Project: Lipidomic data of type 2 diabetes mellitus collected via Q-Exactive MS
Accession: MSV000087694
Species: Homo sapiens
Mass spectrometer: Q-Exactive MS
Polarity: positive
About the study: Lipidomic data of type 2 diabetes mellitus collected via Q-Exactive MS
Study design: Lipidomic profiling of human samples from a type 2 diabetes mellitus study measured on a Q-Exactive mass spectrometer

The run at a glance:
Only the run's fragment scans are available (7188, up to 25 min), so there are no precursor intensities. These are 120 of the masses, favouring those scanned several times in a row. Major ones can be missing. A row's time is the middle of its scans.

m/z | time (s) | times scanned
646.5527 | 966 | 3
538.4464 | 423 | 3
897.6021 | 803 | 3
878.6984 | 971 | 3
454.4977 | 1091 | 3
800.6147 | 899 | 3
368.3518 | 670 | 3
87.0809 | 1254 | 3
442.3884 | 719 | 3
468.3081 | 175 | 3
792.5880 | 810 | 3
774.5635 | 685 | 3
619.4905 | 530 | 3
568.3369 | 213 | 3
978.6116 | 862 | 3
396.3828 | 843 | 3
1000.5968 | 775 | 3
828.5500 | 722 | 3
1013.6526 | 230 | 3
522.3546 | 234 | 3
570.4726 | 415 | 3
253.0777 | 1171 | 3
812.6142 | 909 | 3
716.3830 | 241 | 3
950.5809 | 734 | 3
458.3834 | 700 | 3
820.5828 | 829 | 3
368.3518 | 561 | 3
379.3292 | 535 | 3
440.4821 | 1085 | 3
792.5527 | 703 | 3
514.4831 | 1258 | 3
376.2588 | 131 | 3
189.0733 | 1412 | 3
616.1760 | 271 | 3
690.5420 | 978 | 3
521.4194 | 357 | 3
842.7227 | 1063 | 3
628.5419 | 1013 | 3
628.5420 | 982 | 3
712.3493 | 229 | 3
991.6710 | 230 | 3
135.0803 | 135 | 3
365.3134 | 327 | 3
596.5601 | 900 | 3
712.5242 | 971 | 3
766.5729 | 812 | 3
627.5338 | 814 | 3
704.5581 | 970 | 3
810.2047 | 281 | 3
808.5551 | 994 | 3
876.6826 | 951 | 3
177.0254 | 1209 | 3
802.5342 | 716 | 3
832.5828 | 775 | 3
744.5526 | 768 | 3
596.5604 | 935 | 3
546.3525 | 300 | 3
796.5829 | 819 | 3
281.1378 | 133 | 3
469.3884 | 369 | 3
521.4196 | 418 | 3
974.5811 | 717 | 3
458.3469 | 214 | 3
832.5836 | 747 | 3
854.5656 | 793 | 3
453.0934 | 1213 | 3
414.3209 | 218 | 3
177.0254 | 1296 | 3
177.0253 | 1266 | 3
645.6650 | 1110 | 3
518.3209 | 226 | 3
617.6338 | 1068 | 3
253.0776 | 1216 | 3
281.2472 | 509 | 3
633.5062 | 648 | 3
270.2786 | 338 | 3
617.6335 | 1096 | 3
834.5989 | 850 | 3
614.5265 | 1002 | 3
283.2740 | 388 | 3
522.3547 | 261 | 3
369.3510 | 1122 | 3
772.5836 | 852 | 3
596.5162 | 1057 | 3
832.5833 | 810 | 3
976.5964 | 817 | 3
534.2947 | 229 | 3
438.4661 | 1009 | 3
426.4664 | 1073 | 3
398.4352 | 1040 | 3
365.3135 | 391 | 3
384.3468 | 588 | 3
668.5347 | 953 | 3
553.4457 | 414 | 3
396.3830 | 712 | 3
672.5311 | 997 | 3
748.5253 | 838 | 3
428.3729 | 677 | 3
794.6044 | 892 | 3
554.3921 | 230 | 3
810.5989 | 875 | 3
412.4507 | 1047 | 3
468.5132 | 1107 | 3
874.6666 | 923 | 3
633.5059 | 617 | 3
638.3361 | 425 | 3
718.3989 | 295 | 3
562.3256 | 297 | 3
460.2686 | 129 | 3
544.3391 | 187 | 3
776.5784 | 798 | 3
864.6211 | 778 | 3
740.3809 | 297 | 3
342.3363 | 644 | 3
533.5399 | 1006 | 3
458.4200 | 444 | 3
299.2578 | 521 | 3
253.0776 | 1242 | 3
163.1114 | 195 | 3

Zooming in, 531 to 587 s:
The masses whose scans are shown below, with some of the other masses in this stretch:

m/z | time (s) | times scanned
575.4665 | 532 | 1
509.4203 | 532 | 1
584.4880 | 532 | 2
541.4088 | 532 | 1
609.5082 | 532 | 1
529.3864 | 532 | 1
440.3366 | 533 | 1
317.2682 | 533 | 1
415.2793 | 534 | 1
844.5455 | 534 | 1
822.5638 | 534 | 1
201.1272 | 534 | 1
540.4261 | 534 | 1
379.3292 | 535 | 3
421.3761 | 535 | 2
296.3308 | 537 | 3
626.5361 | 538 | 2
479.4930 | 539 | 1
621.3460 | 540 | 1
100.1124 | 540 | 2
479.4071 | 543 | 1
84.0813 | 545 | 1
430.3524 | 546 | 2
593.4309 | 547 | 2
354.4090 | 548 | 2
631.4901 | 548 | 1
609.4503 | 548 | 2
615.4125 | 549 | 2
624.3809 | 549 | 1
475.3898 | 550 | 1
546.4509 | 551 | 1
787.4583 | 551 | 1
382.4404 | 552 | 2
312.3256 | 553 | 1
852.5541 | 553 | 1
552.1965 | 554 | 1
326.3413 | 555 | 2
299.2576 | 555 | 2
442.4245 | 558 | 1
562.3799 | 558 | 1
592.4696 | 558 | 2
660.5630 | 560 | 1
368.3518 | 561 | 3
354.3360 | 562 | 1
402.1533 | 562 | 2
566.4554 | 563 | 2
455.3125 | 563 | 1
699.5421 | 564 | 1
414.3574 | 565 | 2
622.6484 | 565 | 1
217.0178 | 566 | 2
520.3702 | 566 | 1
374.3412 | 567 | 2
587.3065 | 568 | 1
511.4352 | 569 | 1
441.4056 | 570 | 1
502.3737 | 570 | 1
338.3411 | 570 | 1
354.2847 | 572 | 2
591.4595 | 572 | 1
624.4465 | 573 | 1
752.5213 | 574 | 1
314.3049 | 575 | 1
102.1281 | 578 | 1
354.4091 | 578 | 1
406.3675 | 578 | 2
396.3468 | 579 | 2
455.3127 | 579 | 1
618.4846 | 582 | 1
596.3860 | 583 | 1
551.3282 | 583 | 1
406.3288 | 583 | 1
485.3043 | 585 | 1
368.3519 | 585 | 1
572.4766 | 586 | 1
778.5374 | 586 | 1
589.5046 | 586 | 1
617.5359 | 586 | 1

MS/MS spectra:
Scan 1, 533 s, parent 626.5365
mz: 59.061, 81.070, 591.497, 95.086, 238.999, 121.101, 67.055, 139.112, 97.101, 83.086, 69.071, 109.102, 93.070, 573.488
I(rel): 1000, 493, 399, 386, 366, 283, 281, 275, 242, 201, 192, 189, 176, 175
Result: Assigned ions: 121.101 C9H13+, 95.086 C7H11+, 81.070 C6H9+, 67.055 C5H7+. Likely formula C37H68O6 ([M+NH4]+, ion C37H72NO6+).

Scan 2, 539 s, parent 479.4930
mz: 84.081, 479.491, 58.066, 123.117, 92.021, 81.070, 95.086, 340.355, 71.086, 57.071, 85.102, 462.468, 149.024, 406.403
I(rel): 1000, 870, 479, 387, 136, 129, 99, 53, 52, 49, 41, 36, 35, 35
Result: Assigned ions: 123.117 C9H15+, 84.081 C5H10N+, 58.066 C3H8N+. Likely formula C31H62N2O ([M+H]+, ion C31H63N2O+).
Possible structures for C31H62N2O [M+H]+ (probability): CCCCCCCCCCCCCCCCCCCCCC(=O)NC1CC(C)(C)NC(C)(C)C1 (in silico): 19%; other: 81%

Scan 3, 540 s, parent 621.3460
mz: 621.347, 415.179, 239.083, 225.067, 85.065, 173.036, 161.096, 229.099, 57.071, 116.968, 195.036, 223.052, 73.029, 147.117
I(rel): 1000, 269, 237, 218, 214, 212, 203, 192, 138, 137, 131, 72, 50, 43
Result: By mass alone: 161.096 C11H13O+, 147.117 C11H15+, 85.065 C5H9O+, 73.029 C3H5O2+. No confident formula. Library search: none.

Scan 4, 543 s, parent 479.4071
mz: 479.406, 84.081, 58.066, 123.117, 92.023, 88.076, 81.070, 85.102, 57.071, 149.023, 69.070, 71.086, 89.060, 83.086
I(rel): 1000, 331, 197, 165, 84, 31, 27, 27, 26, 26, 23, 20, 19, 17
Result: By mass alone: 123.117 C9H15+, 88.076 C4H10NO+, 85.102 C6H13+, 84.081 C5H10N+, 81.070 C6H9+. No confident formula. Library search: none.

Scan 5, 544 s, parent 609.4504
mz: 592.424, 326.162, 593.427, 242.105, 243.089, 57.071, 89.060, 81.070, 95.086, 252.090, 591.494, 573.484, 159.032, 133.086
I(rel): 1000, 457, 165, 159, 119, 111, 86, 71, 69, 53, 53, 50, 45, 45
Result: By mass alone: 95.086 C7H11+, 89.060 C4H9O2+, 81.070 C6H9+. No confident formula. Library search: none.

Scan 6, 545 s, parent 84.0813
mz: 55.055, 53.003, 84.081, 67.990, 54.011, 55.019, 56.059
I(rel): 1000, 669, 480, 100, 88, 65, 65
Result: Ion formula probably C5H10N+.

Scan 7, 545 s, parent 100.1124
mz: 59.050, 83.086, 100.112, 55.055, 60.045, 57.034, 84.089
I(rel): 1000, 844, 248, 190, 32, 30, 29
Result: Precursor loses NH3 to 83.086, C2H7N to 55.055. By mass alone: 83.086 C6H11+. No confident formula. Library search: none.

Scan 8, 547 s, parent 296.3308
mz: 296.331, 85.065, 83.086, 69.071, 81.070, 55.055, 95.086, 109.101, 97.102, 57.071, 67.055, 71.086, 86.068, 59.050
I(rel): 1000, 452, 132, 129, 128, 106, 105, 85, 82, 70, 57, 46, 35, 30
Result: Ion formula C20H42N+; adduct and structure open. This scan alone may not settle the call.

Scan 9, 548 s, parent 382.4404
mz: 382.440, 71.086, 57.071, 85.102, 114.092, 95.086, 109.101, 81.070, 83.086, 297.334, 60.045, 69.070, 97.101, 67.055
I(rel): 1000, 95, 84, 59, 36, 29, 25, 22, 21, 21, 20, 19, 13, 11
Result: Assigned ions: 85.102 C6H13+, 83.086 C6H11+, 71.086 C5H11+, 57.071 C4H9+. Ion formula C26H56N+; adduct and structure open.

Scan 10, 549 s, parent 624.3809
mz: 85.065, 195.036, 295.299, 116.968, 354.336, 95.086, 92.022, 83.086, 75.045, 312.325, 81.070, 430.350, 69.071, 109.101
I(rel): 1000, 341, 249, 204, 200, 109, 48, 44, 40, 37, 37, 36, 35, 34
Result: By mass alone: 95.086 C7H11+, 85.065 C5H9O+. No confident formula. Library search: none.

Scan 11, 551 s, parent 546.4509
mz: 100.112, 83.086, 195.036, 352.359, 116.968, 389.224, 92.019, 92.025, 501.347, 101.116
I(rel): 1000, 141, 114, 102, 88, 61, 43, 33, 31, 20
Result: Candidate ion formulas, none certain: C34H60NO4+, score 0.54. If C34H60NO4+: fragment formulas: 100.112 C6H14N+, 83.086 C6H11+. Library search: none.

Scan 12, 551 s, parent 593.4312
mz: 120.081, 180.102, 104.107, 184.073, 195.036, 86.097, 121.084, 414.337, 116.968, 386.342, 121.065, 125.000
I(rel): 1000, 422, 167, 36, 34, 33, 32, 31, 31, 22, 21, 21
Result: Fragment formulas: 180.102 C10H14NO2+, 120.081 C8H10N+. Likely formula C37H56N2O4 ([M+H]+, ion C37H57N2O4+). Class: Carboxylic acids and derivatives.
Possible structures for C37H56N2O4 [M+H]+ (probability): CCCCCCCCCCCCCCCCCC(=O)NC(Cc1ccccc1)C(=O)NC(Cc1ccccc1)C(=O)OC (in silico): 15%; other: 85%

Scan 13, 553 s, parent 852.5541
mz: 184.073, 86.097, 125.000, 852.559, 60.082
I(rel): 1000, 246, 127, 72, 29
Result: Fragment formulas: 184.073 C5H15NO4P+, 125.000 C2H6O4P+, 86.097 C5H12N+. [M+H]+ of PC 42:11, C50H78NO8P (rule-based lipid annotation).

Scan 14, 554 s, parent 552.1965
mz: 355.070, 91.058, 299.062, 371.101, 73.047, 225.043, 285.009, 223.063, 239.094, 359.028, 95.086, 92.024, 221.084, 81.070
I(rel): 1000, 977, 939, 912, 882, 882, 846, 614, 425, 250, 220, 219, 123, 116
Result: Likely siloxane background ion.

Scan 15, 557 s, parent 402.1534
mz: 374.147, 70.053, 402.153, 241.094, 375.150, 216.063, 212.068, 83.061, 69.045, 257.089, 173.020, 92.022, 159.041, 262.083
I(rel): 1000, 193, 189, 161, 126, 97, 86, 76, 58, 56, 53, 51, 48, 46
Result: By mass alone: 83.061 C4H7N2+, 69.045 C3H5N2+. No confident formula. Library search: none.

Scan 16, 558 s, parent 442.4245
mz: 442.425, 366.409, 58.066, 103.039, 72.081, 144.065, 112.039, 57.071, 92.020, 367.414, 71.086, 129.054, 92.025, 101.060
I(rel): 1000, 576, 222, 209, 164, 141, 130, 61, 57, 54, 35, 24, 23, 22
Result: Ion formula C27H56NO3+; adduct and structure open.

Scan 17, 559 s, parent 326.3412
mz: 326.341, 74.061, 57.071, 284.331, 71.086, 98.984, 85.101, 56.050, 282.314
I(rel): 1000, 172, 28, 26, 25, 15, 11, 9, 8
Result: Fragments: 85.101 C6H13+, 74.061 C3H8NO+, 71.086 C5H11+, 57.071 C4H9+, 56.050 C3H6N+. Likely formula C21H43NO ([M+H]+, ion C21H44NO+).
Possible structures for C21H43NO [M+H]+ (probability): N-methyl-N-octadecylacetamide, CCCCCCCCCCCCCCCCCCN(C)C(C)=O: 48%; other: 52%

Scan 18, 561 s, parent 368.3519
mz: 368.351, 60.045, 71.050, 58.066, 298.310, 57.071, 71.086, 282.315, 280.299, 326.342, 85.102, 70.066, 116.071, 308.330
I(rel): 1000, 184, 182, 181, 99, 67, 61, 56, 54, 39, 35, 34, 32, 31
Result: Peaks explained: 71.050 C4H7O+, 60.045 C2H6NO+, 58.066 C3H8N+, 57.071 C4H9+. Ion formula C23H46NO2+; adduct and structure open.

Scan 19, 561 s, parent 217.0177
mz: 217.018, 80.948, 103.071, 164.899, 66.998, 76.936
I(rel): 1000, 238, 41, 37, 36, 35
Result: Likely inorganic or metal-containing ion.

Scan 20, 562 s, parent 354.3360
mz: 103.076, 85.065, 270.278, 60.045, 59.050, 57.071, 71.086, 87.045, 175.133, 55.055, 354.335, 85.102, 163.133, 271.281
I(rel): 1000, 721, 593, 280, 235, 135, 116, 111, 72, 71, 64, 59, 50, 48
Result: Fragment formulas: 103.076 C5H11O2+, 85.065 C5H9O+. Ion formula C22H44NO2+; adduct and structure open.

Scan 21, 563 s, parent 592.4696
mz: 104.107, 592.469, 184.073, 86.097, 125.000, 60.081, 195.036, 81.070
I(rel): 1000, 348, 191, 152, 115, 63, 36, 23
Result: Marker ions: 184.073 phosphocholine head group, 104.107 choline. Lipid LPC O-24:1 (C32H66NO6P, [M+H]+), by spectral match. The chain is known only by its carbons and double bonds.

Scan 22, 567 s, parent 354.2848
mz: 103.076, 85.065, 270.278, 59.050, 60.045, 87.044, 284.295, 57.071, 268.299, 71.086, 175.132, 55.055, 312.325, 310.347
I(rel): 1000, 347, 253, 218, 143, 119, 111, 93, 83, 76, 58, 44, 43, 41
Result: Likely formula C17H36O6 ([M+NH4]+, ion C17H40NO6+). This scan alone may not settle the call.
Possible structures for C17H36O6 [M+NH4]+ (probability): CCCCOCCOCCOCOCCOCCOCCCC: 38%; other: 62%

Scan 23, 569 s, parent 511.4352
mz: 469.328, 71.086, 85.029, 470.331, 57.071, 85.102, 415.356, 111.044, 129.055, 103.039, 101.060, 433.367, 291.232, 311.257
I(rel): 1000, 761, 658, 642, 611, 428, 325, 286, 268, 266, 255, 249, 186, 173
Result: By mass alone: 129.055 C6H9O3+, 111.044 C6H7O2+, 85.102 C6H13+, 85.029 C4H5O2+, 71.086 C5H11+. No confident formula. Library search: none.

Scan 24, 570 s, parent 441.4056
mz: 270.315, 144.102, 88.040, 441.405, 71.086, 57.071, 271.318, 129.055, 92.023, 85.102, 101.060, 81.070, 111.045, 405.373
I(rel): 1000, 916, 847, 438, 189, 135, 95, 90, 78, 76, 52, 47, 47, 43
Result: By mass alone: 129.055 C6H9O3+, 101.060 C5H9O2+, 88.040 C3H6NO2+, 85.102 C6H13+, 71.086 C5H11+. No confident formula. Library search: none.

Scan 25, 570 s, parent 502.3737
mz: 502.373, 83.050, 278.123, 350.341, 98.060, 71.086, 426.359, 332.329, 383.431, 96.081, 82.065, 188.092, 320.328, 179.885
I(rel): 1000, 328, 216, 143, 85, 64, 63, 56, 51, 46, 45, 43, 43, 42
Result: By mass alone: 98.060 C5H8NO+, 96.081 C6H10N+, 83.050 C5H7O+, 82.065 C5H8N+, 71.086 C5H11+. No confident formula. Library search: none.

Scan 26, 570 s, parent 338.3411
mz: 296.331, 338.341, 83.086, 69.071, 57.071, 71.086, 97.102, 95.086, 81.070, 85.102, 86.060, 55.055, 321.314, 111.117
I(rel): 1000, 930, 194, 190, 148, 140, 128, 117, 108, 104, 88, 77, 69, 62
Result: Precursor loses C2H2O to 296.331. Peaks explained: 97.102 C7H13+, 95.086 C7H11+, 83.086 C6H11+, 71.086 C5H11+, 69.071 C5H9+, 57.071 C4H9+. Ion formula C22H44NO+; adduct and structure open.

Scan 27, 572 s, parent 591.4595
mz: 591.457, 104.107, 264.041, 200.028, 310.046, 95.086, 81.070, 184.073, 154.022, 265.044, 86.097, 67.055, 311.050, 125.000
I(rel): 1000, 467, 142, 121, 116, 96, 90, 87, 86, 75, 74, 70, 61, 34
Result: By mass alone: 104.107 C5H14NO+, 95.086 C7H11+, 86.097 C5H12N+, 81.070 C6H9+, 67.055 C5H7+. No confident formula. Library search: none.

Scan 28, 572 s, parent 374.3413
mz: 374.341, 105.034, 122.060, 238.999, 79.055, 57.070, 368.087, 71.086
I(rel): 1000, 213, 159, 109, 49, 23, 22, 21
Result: Assigned product ions: 122.060 C7H8NO+, 105.034 C7H5O+. Likely N-octadecylbenzamide, CCCCCCCCCCCCCCCCCCNC(=O)c1ccccc1 or a close isomer (C25H43NO, [M+H]+). Class: Benzene and substituted derivatives.

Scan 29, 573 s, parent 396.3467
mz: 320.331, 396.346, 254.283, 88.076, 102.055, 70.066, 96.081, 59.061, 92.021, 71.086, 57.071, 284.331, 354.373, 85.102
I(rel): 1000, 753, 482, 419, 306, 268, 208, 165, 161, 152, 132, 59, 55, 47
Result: Fragments: 102.055 C4H8NO2+, 88.076 C4H10NO+. Ion formula C24H46NO3+; adduct and structure open.

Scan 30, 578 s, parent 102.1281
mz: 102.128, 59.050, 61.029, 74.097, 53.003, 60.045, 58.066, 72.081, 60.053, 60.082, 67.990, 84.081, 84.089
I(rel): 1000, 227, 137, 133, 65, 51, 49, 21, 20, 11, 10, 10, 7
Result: Precursor loses C2H4 to 74.097. Peaks explained: 74.097 C4H12N+, 72.081 C4H10N+, 60.082 C3H10N+, 58.066 C3H8N+. Ion formula probably C6H16N+.

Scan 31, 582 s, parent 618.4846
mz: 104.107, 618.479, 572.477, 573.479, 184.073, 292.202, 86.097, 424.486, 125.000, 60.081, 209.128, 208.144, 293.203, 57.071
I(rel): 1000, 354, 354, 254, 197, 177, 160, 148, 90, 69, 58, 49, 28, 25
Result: Assigned ions: 184.073 C5H15NO4P+, 104.107 C5H14NO+. Ion formula C34H69NO6P+; adduct and structure open.

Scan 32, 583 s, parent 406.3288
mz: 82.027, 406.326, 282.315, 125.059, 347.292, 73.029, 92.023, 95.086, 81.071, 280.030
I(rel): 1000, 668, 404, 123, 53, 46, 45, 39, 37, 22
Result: By mass alone: 125.059 C7H9O2+. Candidate ion formulas, none certain: C23H45NNaO3+, score 0.08. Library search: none.

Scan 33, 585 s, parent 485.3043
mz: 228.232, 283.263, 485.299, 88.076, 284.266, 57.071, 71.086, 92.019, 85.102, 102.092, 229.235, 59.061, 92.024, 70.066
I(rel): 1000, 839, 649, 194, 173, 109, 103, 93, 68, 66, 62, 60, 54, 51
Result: By mass alone: 102.092 C5H12NO+, 88.076 C4H10NO+, 85.102 C6H13+, 71.086 C5H11+, 59.061 C2H7N2+. Candidate ion formulas, none certain: C27H42N4O2P+, score 0.08. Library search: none.

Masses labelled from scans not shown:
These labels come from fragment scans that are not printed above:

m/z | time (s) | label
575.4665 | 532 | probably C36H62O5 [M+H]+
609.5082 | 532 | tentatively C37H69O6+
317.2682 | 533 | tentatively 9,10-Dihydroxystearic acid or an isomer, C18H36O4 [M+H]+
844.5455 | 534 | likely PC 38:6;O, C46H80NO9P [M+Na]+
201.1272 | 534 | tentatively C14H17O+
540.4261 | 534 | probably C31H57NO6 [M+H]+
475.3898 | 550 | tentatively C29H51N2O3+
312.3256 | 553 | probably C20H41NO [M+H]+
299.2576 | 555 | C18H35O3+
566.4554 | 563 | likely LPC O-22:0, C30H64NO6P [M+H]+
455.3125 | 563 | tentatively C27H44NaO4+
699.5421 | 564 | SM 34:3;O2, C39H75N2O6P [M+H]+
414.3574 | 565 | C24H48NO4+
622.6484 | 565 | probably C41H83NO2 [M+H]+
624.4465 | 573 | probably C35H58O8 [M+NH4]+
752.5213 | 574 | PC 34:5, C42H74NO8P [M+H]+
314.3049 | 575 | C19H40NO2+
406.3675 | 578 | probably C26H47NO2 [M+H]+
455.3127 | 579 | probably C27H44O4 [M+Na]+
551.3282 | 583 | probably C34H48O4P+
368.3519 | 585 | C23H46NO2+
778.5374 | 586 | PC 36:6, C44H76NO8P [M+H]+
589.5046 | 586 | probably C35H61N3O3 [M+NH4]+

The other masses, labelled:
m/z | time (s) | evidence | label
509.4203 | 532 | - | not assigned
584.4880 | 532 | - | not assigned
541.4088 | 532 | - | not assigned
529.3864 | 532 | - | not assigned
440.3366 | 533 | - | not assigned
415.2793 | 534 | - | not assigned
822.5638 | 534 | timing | probably [M+H]+ of the molecule that gives 844.5455 (likely PC 38:6;O)
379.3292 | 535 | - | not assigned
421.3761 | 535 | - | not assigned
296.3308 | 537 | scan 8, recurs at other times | probably C20H42N+ (perhaps background, or a peak's tail)
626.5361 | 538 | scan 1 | probably C37H68O6 [M+NH4]+
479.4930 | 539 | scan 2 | probably C31H62N2O [M+H]+
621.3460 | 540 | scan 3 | not assigned
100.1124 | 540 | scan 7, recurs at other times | not assigned (perhaps background, or a peak's tail)
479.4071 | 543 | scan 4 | not assigned
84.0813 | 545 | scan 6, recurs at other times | tentatively C5H10N+ (perhaps background, or a peak's tail)
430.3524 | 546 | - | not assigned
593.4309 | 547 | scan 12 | probably C37H56N2O4 [M+H]+
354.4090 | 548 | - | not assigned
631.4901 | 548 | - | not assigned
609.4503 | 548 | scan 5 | not assigned
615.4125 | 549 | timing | probably [M+Na]+ of the molecule that gives 593.4309 (C37H56N2O4)
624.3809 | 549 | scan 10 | not assigned
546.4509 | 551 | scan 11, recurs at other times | not assigned (perhaps background, or a peak's tail)
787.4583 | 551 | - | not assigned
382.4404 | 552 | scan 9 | C26H56N+
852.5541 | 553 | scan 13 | PC 42:11, C50H78NO8P [M+H]+
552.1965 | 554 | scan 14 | probably a siloxane background ion
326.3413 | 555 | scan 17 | probably C21H43NO [M+H]+
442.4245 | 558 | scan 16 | C27H56NO3+
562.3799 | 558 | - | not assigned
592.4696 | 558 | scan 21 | putatively LPC O-24:1, C32H66NO6P [M+H]+
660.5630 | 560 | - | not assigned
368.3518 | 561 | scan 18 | C23H46NO2+
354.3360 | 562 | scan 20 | C22H44NO2+
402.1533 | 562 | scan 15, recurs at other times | not assigned (perhaps background, or a peak's tail)
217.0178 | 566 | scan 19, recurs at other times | probably an inorganic or metal-containing ion (perhaps background, or a peak's tail)
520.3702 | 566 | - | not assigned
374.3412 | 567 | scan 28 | likely N-octadecylbenzamide or an isomer, C25H43NO [M+H]+
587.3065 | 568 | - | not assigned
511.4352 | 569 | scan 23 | not assigned
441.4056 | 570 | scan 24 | not assigned
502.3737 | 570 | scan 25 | not assigned
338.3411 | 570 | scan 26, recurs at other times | C22H44NO+ (perhaps background, or a peak's tail)
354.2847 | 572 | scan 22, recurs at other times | probably C17H36O6 [M+NH4]+ (perhaps background, or a peak's tail)
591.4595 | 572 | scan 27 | not assigned
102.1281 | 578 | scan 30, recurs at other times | tentatively C6H16N+ (perhaps background, or a peak's tail)
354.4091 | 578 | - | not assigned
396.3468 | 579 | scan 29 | probably C24H46NO3+
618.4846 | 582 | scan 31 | C34H69NO6P+
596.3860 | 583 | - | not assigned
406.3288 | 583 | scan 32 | not assigned
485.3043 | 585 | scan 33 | not assigned
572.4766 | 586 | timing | probably [M+H]+ of the molecule that gives 589.5046 (C35H61N3O3)
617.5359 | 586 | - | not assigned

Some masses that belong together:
- At 534 s, 2 masses probably come from one molecule, likely PC 38:6;O (C46H80NO9P): 844.5455 [M+Na]+ and 822.5638 [M+H]+.
- At 547 s, 2 masses probably come from one molecule, C37H56N2O4: 593.4309 [M+H]+ and 615.4125 [M+Na]+.
- At 586 s, 2 masses probably come from one molecule, C35H61N3O3: 589.5046 [M+NH4]+ and 572.4766 [M+H]+.